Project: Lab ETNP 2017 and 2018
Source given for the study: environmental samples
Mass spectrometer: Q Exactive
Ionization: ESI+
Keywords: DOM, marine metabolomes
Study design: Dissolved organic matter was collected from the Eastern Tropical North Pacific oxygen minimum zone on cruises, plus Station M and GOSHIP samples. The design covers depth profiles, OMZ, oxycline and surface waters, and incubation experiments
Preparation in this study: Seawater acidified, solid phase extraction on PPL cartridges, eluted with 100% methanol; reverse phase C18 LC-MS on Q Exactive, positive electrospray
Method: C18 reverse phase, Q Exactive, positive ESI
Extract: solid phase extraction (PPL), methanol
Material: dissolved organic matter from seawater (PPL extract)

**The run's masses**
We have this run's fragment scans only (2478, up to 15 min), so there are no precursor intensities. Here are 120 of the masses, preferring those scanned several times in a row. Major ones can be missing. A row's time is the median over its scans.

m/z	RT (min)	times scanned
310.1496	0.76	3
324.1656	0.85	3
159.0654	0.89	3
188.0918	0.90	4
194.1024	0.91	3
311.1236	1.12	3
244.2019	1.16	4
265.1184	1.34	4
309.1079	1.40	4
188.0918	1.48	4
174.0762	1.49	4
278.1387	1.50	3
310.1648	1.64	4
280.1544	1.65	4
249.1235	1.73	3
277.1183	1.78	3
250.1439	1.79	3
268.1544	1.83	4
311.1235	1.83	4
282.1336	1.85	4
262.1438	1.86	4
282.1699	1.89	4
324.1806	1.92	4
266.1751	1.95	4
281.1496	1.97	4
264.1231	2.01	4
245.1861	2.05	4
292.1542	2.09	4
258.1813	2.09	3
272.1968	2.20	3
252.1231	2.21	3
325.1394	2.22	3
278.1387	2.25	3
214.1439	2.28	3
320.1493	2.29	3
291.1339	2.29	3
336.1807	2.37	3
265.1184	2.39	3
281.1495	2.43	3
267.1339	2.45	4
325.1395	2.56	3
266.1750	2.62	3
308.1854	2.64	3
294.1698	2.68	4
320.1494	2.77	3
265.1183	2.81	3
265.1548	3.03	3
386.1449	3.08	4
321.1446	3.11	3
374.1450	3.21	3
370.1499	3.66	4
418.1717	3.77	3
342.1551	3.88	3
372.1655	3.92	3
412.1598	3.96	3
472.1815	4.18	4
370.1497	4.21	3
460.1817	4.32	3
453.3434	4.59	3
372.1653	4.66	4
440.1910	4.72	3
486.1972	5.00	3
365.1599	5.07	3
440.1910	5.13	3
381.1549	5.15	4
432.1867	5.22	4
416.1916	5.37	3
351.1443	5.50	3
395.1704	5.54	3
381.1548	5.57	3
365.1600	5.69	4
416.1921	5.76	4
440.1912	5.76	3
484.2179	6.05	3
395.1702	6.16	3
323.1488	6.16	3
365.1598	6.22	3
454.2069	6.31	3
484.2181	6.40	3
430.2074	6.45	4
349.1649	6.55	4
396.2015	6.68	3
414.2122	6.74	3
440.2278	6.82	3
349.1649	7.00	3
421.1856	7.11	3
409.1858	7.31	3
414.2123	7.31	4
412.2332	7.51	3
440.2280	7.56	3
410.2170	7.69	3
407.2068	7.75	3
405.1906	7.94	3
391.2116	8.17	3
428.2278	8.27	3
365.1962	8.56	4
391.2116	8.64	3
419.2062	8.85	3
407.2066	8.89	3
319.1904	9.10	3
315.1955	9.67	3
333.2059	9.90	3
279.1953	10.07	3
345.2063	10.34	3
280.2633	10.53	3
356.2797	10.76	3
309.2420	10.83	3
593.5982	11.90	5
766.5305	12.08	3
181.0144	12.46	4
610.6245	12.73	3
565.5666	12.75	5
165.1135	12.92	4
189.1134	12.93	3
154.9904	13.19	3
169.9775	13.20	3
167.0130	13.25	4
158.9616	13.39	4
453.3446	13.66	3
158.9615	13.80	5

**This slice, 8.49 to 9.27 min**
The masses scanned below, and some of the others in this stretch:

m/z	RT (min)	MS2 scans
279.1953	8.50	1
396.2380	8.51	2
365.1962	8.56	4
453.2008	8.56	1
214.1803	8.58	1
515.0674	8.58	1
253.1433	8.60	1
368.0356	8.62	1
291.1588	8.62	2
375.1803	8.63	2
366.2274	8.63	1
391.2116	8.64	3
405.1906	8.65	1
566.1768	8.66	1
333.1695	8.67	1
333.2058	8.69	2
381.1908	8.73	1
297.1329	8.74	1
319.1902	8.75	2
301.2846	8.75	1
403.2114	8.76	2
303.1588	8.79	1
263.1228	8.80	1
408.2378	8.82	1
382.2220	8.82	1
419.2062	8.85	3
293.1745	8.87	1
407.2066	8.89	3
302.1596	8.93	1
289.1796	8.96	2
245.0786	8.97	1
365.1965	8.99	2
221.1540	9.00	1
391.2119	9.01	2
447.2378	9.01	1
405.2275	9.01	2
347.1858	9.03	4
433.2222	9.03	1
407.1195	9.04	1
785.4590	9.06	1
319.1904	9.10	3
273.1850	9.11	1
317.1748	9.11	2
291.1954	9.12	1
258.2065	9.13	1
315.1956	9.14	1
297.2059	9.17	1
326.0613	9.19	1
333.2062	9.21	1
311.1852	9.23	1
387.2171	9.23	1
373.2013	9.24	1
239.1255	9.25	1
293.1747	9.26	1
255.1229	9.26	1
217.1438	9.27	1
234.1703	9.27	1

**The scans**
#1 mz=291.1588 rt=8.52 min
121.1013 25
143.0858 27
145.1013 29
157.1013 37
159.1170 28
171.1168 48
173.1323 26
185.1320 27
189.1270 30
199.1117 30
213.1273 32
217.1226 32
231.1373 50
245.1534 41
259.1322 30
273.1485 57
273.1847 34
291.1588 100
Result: Level 3: related to the [M+H-H2O]+ ion of artemisinin, CC1CCC2C(C)C(=O)OC3OC4(C)CCC1C32OO4, with +C2H2 (+26.0157 Da). Ion formula C17H23O4+. The link is tentative.
Peaks:
- 291.1588 = precursor
- 273.1485 = C17H21O3+ loss of H2O
- 245.1534 = C16H21O2+ loss of CH2O2
- 231.1373 = C15H19O2+ loss of C2H4O2
- 217.1226 = C14H17O2+ loss of C3H6O2
- 213.1273 = C15H17O+ loss of C2H6O3
- 199.1117 = C14H15O+ loss of C3H8O3
- 189.1270 = C13H17O+
- 185.1320 = C14H17+
- 173.1323 = C13H17+
- 171.1168 = C13H15+
- 159.1170 = C12H15+
- 157.1013 = C12H13+
- 145.1013 = C11H13+
- 143.0858 = C11H11+
- 121.1013 = C9H13+

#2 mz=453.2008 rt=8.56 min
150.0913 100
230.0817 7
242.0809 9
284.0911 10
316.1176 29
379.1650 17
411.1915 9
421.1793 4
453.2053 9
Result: Ion formula probably C25H29N2O6+.
Peaks:
- 453.2053 = precursor
- 411.1915 = C23H27N2O5+ loss of C2H2O
- 379.1650 = C22H23N2O4+ loss of C3H6O2
- 316.1176 = C17H18NO5+
- 284.0911 = C16H14NO4+
- 242.0809 = C14H12NO3+
- 230.0817 = C13H12NO3+
- 150.0913 = C9H12NO+

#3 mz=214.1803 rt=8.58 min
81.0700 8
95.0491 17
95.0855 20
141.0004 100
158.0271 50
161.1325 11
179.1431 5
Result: Ion formula C12H24NO2+; adduct and structure open. Much of the strong signal is not assigned to this ion.

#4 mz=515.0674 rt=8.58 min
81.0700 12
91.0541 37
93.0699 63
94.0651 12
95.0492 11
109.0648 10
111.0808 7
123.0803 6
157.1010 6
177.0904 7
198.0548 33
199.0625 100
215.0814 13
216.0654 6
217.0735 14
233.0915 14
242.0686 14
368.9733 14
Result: Low-mass fragments fit 157.1010 C12H13+, 111.0808 C7H11O+, 109.0648 C7H9O+, 95.0492 C6H7O+, 94.0651 C6H8N+, 93.0699 C7H9+, 91.0541 C7H7+, 81.0700 C6H9+. No confident formula. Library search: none.

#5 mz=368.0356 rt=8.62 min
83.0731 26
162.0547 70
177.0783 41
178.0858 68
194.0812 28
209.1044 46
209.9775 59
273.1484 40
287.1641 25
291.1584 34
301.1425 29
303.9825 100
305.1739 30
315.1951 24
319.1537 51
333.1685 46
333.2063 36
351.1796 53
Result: Ranked ion formulas (unconfirmed): C16H15ClNO5S+ 0.13. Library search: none.

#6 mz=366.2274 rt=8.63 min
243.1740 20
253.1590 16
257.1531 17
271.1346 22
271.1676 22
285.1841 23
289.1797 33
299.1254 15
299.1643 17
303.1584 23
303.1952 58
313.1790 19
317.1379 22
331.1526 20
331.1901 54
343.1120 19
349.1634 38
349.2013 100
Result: Likely formula C20H28O5 ([M+NH4]+, ion C20H32NO5+).
Peaks:
- 349.2013 = C20H29O5+ loss of NH3
- 331.1901 = C20H27O4+ loss of H2O + NH3
- 313.1790 = C20H25O3+ loss of 2 H2O + NH3
- 303.1952 = C19H27O3+ loss of CH5NO2
- 303.1584 = C18H23O4+
- 299.1643 = C19H23O3+
- 289.1797 = C18H25O3+ loss of C2H7NO2
- 285.1841 = C19H25O2+
- 257.1531 = C17H21O2+
- 253.1590 = C18H21O+
- 243.1740 = C17H23O+

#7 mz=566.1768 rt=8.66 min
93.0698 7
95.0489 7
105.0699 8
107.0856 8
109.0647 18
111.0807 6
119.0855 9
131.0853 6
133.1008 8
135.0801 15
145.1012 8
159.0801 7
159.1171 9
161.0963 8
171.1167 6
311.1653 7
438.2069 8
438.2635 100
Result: Low-mass fragments fit 171.1167 C13H15+, 159.1171 C12H15+, 145.1012 C11H13+, 133.1008 C10H13+, 131.0853 C10H11+, 119.0855 C9H11+, 111.0807 C7H11O+, 109.0647 C7H9O+, 107.0856 C8H11+, 105.0699 C8H9+, 93.0698 C7H9+. No confident formula. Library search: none.

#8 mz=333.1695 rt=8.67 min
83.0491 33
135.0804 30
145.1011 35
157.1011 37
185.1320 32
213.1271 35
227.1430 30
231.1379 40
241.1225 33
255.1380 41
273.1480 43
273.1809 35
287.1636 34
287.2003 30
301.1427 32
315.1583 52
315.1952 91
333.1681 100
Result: Ion formula C19H25O5+; adduct and structure open.
Peaks:
- 333.1681 = precursor
- 315.1583 = C19H23O4+ loss of H2O
- 301.1427 = C18H21O4+ loss of CH4O
- 287.1636 = C18H23O3+ loss of CH2O2
- 273.1480 = C17H21O3+ loss of C2H4O2
- 255.1380 = C17H19O2+ loss of C2H6O3
- 241.1225 = C16H17O2+ loss of C3H8O3
- 231.1379 = C15H19O2+
- 227.1430 = C16H19O+
- 213.1271 = C15H17O+
- 185.1320 = C14H17+
- 157.1011 = C12H13+
- 145.1011 = C11H13+
- 135.0804 = C9H11O+
- 83.0491 = C5H7O+

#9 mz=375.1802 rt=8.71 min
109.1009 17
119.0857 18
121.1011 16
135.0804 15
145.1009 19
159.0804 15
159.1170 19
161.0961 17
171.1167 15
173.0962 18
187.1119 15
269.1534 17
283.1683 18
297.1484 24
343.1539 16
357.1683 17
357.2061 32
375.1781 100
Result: Ion formula C21H27O6+; adduct and structure open.
Peaks:
- 375.1781 = precursor
- 357.1683 = C21H25O5+ loss of H2O
- 343.1539 = C20H23O5+ loss of CH4O
- 297.1484 = C19H21O3+ loss of C2H6O3
- 283.1683 = C19H23O2+ loss of C2H4O4
- 269.1534 = C18H21O2+
- 187.1119 = C13H15O+
- 173.0962 = C12H13O+
- 171.1167 = C13H15+
- 161.0961 = C11H13O+
- 159.1170 = C12H15+
- 159.0804 = C11H11O+
- 145.1009 = C11H13+
- 135.0804 = C9H11O+
- 121.1011 = C9H13+
- 119.0857 = C9H11+
- 109.1009 = C8H13+

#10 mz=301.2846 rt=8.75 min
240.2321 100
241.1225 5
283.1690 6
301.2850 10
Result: Likely formula C17H36N2O2 ([M+H]+, ion C17H37N2O2+).
Peaks:
- 301.2850 = precursor
- 240.2321 = C15H30NO+ loss of C2H7NO
Chance of each structure for C17H36N2O2 [M+H]+:
- lauramidopropyl dimethylamine oxide, CCCCCCCCCCCC(=O)NCCC[N+](C)(C)[O-]: 0.49
- none of these: 0.51

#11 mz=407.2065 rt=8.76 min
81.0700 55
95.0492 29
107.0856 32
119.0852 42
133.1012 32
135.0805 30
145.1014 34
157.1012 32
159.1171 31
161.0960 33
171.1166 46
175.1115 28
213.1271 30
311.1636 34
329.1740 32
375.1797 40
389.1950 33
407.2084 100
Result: Likely formula C22H30O7 ([M+H]+, ion C22H31O7+). This scan alone may not settle the call.
Peaks:
- 407.2084 = precursor
- 389.1950 = C22H29O6+ loss of H2O
- 375.1797 = C21H27O6+ loss of CH4O
- 329.1740 = C20H25O4+ loss of C2H6O3
- 311.1636 = C20H23O3+
- 213.1271 = C15H17O+
- 175.1115 = C12H15O+
- 171.1166 = C13H15+
- 161.0960 = C11H13O+
- 159.1171 = C12H15+
- 157.1012 = C12H13+
- 145.1014 = C11H13+
- 135.0805 = C9H11O+
- 133.1012 = C10H13+
- 119.0852 = C9H11+
- 107.0856 = C8H11+
- 95.0492 = C6H7O+
- 81.0700 = C6H9+

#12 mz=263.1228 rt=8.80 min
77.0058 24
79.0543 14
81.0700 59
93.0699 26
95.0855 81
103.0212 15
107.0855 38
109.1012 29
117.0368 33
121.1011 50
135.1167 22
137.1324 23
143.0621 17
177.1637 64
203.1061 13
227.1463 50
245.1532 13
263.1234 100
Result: Ion formula probably C13H24ClOS+.
Peaks:
- 263.1234 = precursor
- 227.1463 = C13H23OS+ loss of HCl
- 177.1637 = C13H21+
- 143.0621 = C8H12Cl+
- 137.1324 = C10H17+
- 135.1167 = C10H15+
- 121.1011 = C9H13+
- 117.0368 = C5H9OS+
- 109.1012 = C8H13+
- 107.0855 = C8H11+
- 103.0212 = C4H7OS+
- 95.0855 = C7H11+
- 93.0699 = C7H9+
- 81.0700 = C6H9+
- 79.0543 = C6H7+
- 77.0058 = C2H5OS+

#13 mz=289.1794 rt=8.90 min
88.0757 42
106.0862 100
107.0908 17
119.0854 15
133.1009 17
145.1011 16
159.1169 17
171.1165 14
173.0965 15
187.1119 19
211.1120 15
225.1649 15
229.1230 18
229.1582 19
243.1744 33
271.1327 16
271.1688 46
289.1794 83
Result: Ion formula C18H25O3+; adduct and structure open.
Peaks:
- 289.1794 = precursor
- 271.1688 = C18H23O2+ loss of H2O
- 243.1744 = C17H23O+ loss of CH2O2
- 229.1582 = C16H21O+ loss of C2H4O2
- 229.1230 = C15H17O2+ loss of C3H8O
- 211.1120 = C15H15O+
- 187.1119 = C13H15O+
- 173.0965 = C12H13O+
- 171.1165 = C13H15+
- 159.1169 = C12H15+
- 145.1011 = C11H13+
- 133.1009 = C10H13+
- 119.0854 = C9H11+

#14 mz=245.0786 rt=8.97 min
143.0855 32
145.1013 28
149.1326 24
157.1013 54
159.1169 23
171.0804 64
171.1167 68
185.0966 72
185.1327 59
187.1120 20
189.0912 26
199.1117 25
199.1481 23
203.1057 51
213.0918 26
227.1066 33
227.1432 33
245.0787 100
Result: Ion formula probably C12H14NaO4+.

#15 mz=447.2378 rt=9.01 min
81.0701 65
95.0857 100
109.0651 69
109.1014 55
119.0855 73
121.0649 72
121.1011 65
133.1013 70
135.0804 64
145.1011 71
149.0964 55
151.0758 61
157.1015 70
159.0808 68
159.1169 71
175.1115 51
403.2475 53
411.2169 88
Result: Likely formula C25H34O7 ([M+H]+, ion C25H35O7+).
Peaks:
- 411.2169 = C25H31O5+ loss of 2 H2O
- 403.2475 = C24H35O5+ loss of CO2
- 175.1115 = C12H15O+
- 159.1169 = C12H15+
- 159.0808 = C11H11O+
- 157.1015 = C12H13+
- 151.0758 = C9H11O2+
- 149.0964 = C10H13O+
- 145.1011 = C11H13+
- 135.0804 = C9H11O+
- 133.1013 = C10H13+
- 121.1011 = C9H13+
- 121.0649 = C8H9O+
- 119.0855 = C9H11+
- 109.1014 = C8H13+
- 109.0651 = C7H9O+
- 95.0857 = C7H11+
- 81.0701 = C6H9+
Chance of each structure for C25H34O7 [M+H]+:
- Atranone B, COC1=C(C(C)C)C2CC=C(C)C3OC(C)(O)C4C(=O)OC(=C(C)CCC2(C)OC1=O)C34: 0.20
- Atranone U, COC1(C)OC2C(C)=CCC3=C(C(C)C)C(O)C(=O)OC3(C)CCC(C)=C3OC(=O)C1C32: 0.16
- C=C1C2CCC3(C)C(C(C)=O)OC(=O)CC13OC1CC(=O)C(C)(C)C(CC(=O)OC)C12C: 0.06
- none of these: 0.58

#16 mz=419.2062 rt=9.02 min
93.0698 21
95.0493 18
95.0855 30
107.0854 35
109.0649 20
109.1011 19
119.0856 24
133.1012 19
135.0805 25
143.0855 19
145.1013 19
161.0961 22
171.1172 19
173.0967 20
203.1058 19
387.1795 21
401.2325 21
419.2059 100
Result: Likely formula C23H30O7 ([M+H]+, ion C23H31O7+).
Peaks:
- 419.2059 = precursor
- 387.1795 = C22H27O6+ loss of CH4O
- 203.1058 = C13H15O2+
- 173.0967 = C12H13O+
- 171.1172 = C13H15+
- 161.0961 = C11H13O+
- 145.1013 = C11H13+
- 143.0855 = C11H11+
- 135.0805 = C9H11O+
- 133.1012 = C10H13+
- 119.0856 = C9H11+
- 109.1011 = C8H13+
- 109.0649 = C7H9O+
- 107.0854 = C8H11+
- 95.0855 = C7H11+
- 95.0493 = C6H7O+
- 93.0698 = C7H9+

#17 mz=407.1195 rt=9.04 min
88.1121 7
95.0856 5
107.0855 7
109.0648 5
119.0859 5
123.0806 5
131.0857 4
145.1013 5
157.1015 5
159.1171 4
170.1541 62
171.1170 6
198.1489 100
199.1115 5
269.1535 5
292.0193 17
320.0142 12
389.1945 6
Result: Low-mass fragments fit 171.1170 C13H15+, 170.1541 C10H20NO+, 123.0806 C8H11O+, 119.0859 C9H11+, 107.0855 C8H11+, 88.1121 C5H14N+. Ranked ion formulas (unconfirmed): C20H24ClN2O3S+ 0.15. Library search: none.

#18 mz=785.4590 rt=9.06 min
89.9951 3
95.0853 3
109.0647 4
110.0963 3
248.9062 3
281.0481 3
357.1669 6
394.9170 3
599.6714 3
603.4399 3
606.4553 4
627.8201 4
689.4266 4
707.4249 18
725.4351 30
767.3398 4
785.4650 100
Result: Losses from the precursor: C2H4O2 to 725.4351. Low-mass fragments fit 110.0963 C7H12N+, 109.0647 C7H9O+, 95.0853 C7H11+. No confident formula. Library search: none.

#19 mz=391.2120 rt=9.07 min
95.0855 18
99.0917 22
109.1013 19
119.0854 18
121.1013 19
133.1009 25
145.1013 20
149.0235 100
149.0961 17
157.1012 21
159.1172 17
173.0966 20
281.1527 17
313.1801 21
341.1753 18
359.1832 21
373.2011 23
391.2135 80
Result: Ion formula C22H31O6+; adduct and structure open.
Peaks:
- 391.2135 = precursor
- 373.2011 = C22H29O5+ loss of H2O
- 341.1753 = C21H25O4+
- 313.1801 = C20H25O3+ loss of C2H6O3
- 281.1527 = C19H21O2+
- 173.0966 = C12H13O+
- 159.1172 = C12H15+
- 157.1012 = C12H13+
- 149.0961 = C10H13O+
- 149.0235 = C8H5O3+
- 145.1013 = C11H13+
- 133.1009 = C10H13+
- 121.1013 = C9H13+
- 119.0854 = C9H11+
- 109.1013 = C8H13+
- 95.0855 = C7H11+

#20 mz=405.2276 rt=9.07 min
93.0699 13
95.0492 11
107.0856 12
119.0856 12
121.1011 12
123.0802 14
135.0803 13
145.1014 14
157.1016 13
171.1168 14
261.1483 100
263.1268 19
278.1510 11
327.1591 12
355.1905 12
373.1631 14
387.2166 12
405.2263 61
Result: Ion formula C23H33O6+; adduct and structure open.
Peaks:
- 405.2263 = precursor
- 387.2166 = C23H31O5+ loss of H2O
- 355.1905 = C22H27O4+
- 327.1591 = C20H23O4+
- 278.1510 = C16H22O4+•
- 263.1268 = C15H19O4+
- 261.1483 = C16H21O3+
- 171.1168 = C13H15+
- 157.1016 = C12H13+
- 145.1014 = C11H13+
- 135.0803 = C9H11O+
- 123.0802 = C8H11O+
- 121.1011 = C9H13+
- 119.0856 = C9H11+
- 107.0856 = C8H11+
- 95.0492 = C6H7O+
- 93.0699 = C7H9+

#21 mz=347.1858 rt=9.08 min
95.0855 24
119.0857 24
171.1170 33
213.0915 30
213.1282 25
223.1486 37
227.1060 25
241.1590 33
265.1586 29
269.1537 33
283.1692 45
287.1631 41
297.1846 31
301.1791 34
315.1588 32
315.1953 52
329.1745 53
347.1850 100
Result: Ion formula C20H27O5+; adduct and structure open.
Peaks:
- 347.1850 = precursor
- 329.1745 = C20H25O4+ loss of H2O
- 315.1588 = C19H23O4+ loss of CH4O
- 301.1791 = C19H25O3+ loss of CH2O2
- 287.1631 = C18H23O3+ loss of C2H4O2
- 283.1692 = C19H23O2+ loss of CH2O2 + H2O
- 269.1537 = C18H21O2+ loss of C2H6O3
- 265.1586 = C19H21O+
- 241.1590 = C17H21O+
- 227.1060 = C15H15O2+
- 223.1486 = C17H19+
- 213.1282 = C15H17O+
- 213.0915 = C14H13O2+
- 171.1170 = C13H15+
- 119.0857 = C9H11+
- 95.0855 = C7H11+

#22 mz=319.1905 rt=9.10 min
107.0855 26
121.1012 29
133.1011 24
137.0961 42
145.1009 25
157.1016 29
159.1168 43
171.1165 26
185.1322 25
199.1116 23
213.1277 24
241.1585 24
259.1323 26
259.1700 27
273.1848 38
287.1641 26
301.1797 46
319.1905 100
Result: Ion formula C19H27O4+; adduct and structure open.
Peaks:
- 319.1905 = precursor
- 301.1797 = C19H25O3+ loss of H2O
- 287.1641 = C18H23O3+ loss of CH4O
- 273.1848 = C18H25O2+ loss of CH2O2
- 259.1700 = C17H23O2+ loss of C2H4O2
- 259.1323 = C16H19O3+ loss of C3H8O
- 241.1585 = C17H21O+ loss of C2H6O3
- 213.1277 = C15H17O+
- 199.1116 = C14H15O+
- 185.1322 = C14H17+
- 171.1165 = C13H15+
- 159.1168 = C12H15+
- 157.1016 = C12H13+
- 145.1009 = C11H13+
- 137.0961 = C9H13O+
- 133.1011 = C10H13+
- 121.1012 = C9H13+
- 107.0855 = C8H11+

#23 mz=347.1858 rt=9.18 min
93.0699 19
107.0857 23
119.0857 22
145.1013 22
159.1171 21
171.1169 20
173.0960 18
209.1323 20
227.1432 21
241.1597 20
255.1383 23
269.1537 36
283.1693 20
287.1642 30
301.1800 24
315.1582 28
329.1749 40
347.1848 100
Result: Ion formula C20H27O5+; adduct and structure open.
Peaks:
- 347.1848 = precursor
- 329.1749 = C20H25O4+ loss of H2O
- 315.1582 = C19H23O4+ loss of CH4O
- 301.1800 = C19H25O3+ loss of CH2O2
- 287.1642 = C18H23O3+ loss of C2H4O2
- 283.1693 = C19H23O2+ loss of CH2O2 + H2O
- 269.1537 = C18H21O2+ loss of C2H6O3
- 255.1383 = C17H19O2+ loss of C3H8O3
- 241.1597 = C17H21O+
- 227.1432 = C16H19O+
- 209.1323 = C16H17+
- 173.0960 = C12H13O+
- 171.1169 = C13H15+
- 159.1171 = C12H15+
- 145.1013 = C11H13+
- 119.0857 = C9H11+
- 107.0857 = C8H11+
- 93.0699 = C7H9+

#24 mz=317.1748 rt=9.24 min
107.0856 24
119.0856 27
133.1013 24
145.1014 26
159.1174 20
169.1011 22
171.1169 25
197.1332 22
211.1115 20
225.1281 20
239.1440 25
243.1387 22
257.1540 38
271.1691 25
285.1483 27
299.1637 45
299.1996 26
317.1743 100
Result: Ion formula C19H25O4+; adduct and structure open.
Peaks:
- 317.1743 = precursor
- 299.1637 = C19H23O3+ loss of H2O
- 285.1483 = C18H21O3+ loss of CH4O
- 271.1691 = C18H23O2+ loss of CH2O2
- 257.1540 = C17H21O2+ loss of C2H4O2
- 243.1387 = C16H19O2+ loss of C3H6O2
- 239.1440 = C17H19O+ loss of C2H6O3
- 225.1281 = C16H17O+ loss of C3H8O3
- 211.1115 = C15H15O+
- 197.1332 = C15H17+
- 171.1169 = C13H15+
- 169.1011 = C13H13+
- 159.1174 = C12H15+
- 145.1014 = C11H13+
- 133.1013 = C10H13+
- 119.0856 = C9H11+
- 107.0856 = C8H11+

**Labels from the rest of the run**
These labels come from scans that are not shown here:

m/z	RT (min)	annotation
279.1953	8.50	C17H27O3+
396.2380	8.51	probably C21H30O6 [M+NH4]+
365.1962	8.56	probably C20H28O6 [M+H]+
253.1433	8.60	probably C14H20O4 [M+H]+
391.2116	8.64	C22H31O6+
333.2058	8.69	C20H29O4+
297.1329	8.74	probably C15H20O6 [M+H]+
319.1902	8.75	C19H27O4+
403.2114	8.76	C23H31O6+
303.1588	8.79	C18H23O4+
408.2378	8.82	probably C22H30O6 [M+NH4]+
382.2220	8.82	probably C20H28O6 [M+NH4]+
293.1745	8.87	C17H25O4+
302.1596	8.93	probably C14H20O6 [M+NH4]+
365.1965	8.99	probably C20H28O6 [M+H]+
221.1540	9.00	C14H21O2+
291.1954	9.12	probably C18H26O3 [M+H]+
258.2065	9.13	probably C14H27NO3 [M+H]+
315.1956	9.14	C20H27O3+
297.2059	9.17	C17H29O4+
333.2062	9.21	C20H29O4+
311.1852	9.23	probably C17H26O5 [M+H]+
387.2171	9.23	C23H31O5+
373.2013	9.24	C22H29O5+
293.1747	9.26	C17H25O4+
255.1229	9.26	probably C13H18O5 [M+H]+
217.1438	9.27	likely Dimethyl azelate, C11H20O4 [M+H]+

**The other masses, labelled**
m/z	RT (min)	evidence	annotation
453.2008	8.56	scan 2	tentatively C25H29N2O6+
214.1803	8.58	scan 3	probably C12H24NO2+ (the spectrum may be mixed)
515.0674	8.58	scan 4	unknown
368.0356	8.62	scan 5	unknown
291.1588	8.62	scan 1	C17H23O4+
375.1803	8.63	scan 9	C21H27O6+
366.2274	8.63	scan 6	probably C20H28O5 [M+NH4]+
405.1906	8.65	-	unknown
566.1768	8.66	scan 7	unknown
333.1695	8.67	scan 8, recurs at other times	C19H25O5+ (perhaps background, or a peak's tail)
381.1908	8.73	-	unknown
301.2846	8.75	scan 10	probably C17H36N2O2 [M+H]+
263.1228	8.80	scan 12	tentatively C13H24ClOS+
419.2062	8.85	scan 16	probably C23H30O7 [M+H]+
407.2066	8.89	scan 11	probably C22H30O7 [M+H]+
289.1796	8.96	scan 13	C18H25O3+
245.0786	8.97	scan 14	tentatively C12H14NaO4+
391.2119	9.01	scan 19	C22H31O6+
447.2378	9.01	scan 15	probably C25H34O7 [M+H]+
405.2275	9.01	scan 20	C23H33O6+
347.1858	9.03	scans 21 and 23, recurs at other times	C20H27O5+ (perhaps background, or a peak's tail)
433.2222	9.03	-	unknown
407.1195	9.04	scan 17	unknown
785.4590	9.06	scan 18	unknown
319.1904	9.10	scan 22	C19H27O4+
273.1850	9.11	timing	probably [M+H-H2O]+ of the molecule that gives 291.1954 (C18H26O3)
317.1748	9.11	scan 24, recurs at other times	C19H25O4+ (perhaps background, or a peak's tail)
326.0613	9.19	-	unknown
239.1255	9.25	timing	probably [M+Na]+ of the molecule that gives 217.1438 (likely Dimethyl azelate)
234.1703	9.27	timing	probably [M+NH4]+ of the molecule that gives 217.1438 (likely Dimethyl azelate)

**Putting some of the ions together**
- At 9.12 min, 2 masses probably come from one molecule, C18H26O3: 291.1954 [M+H]+ and 273.1850 [M+H-H2O]+.
- At 9.27 min, 3 masses probably come from one molecule, likely Dimethyl azelate (C11H20O4): 217.1438 [M+H]+, 239.1255 [M+Na]+ and 234.1703 [M+NH4]+.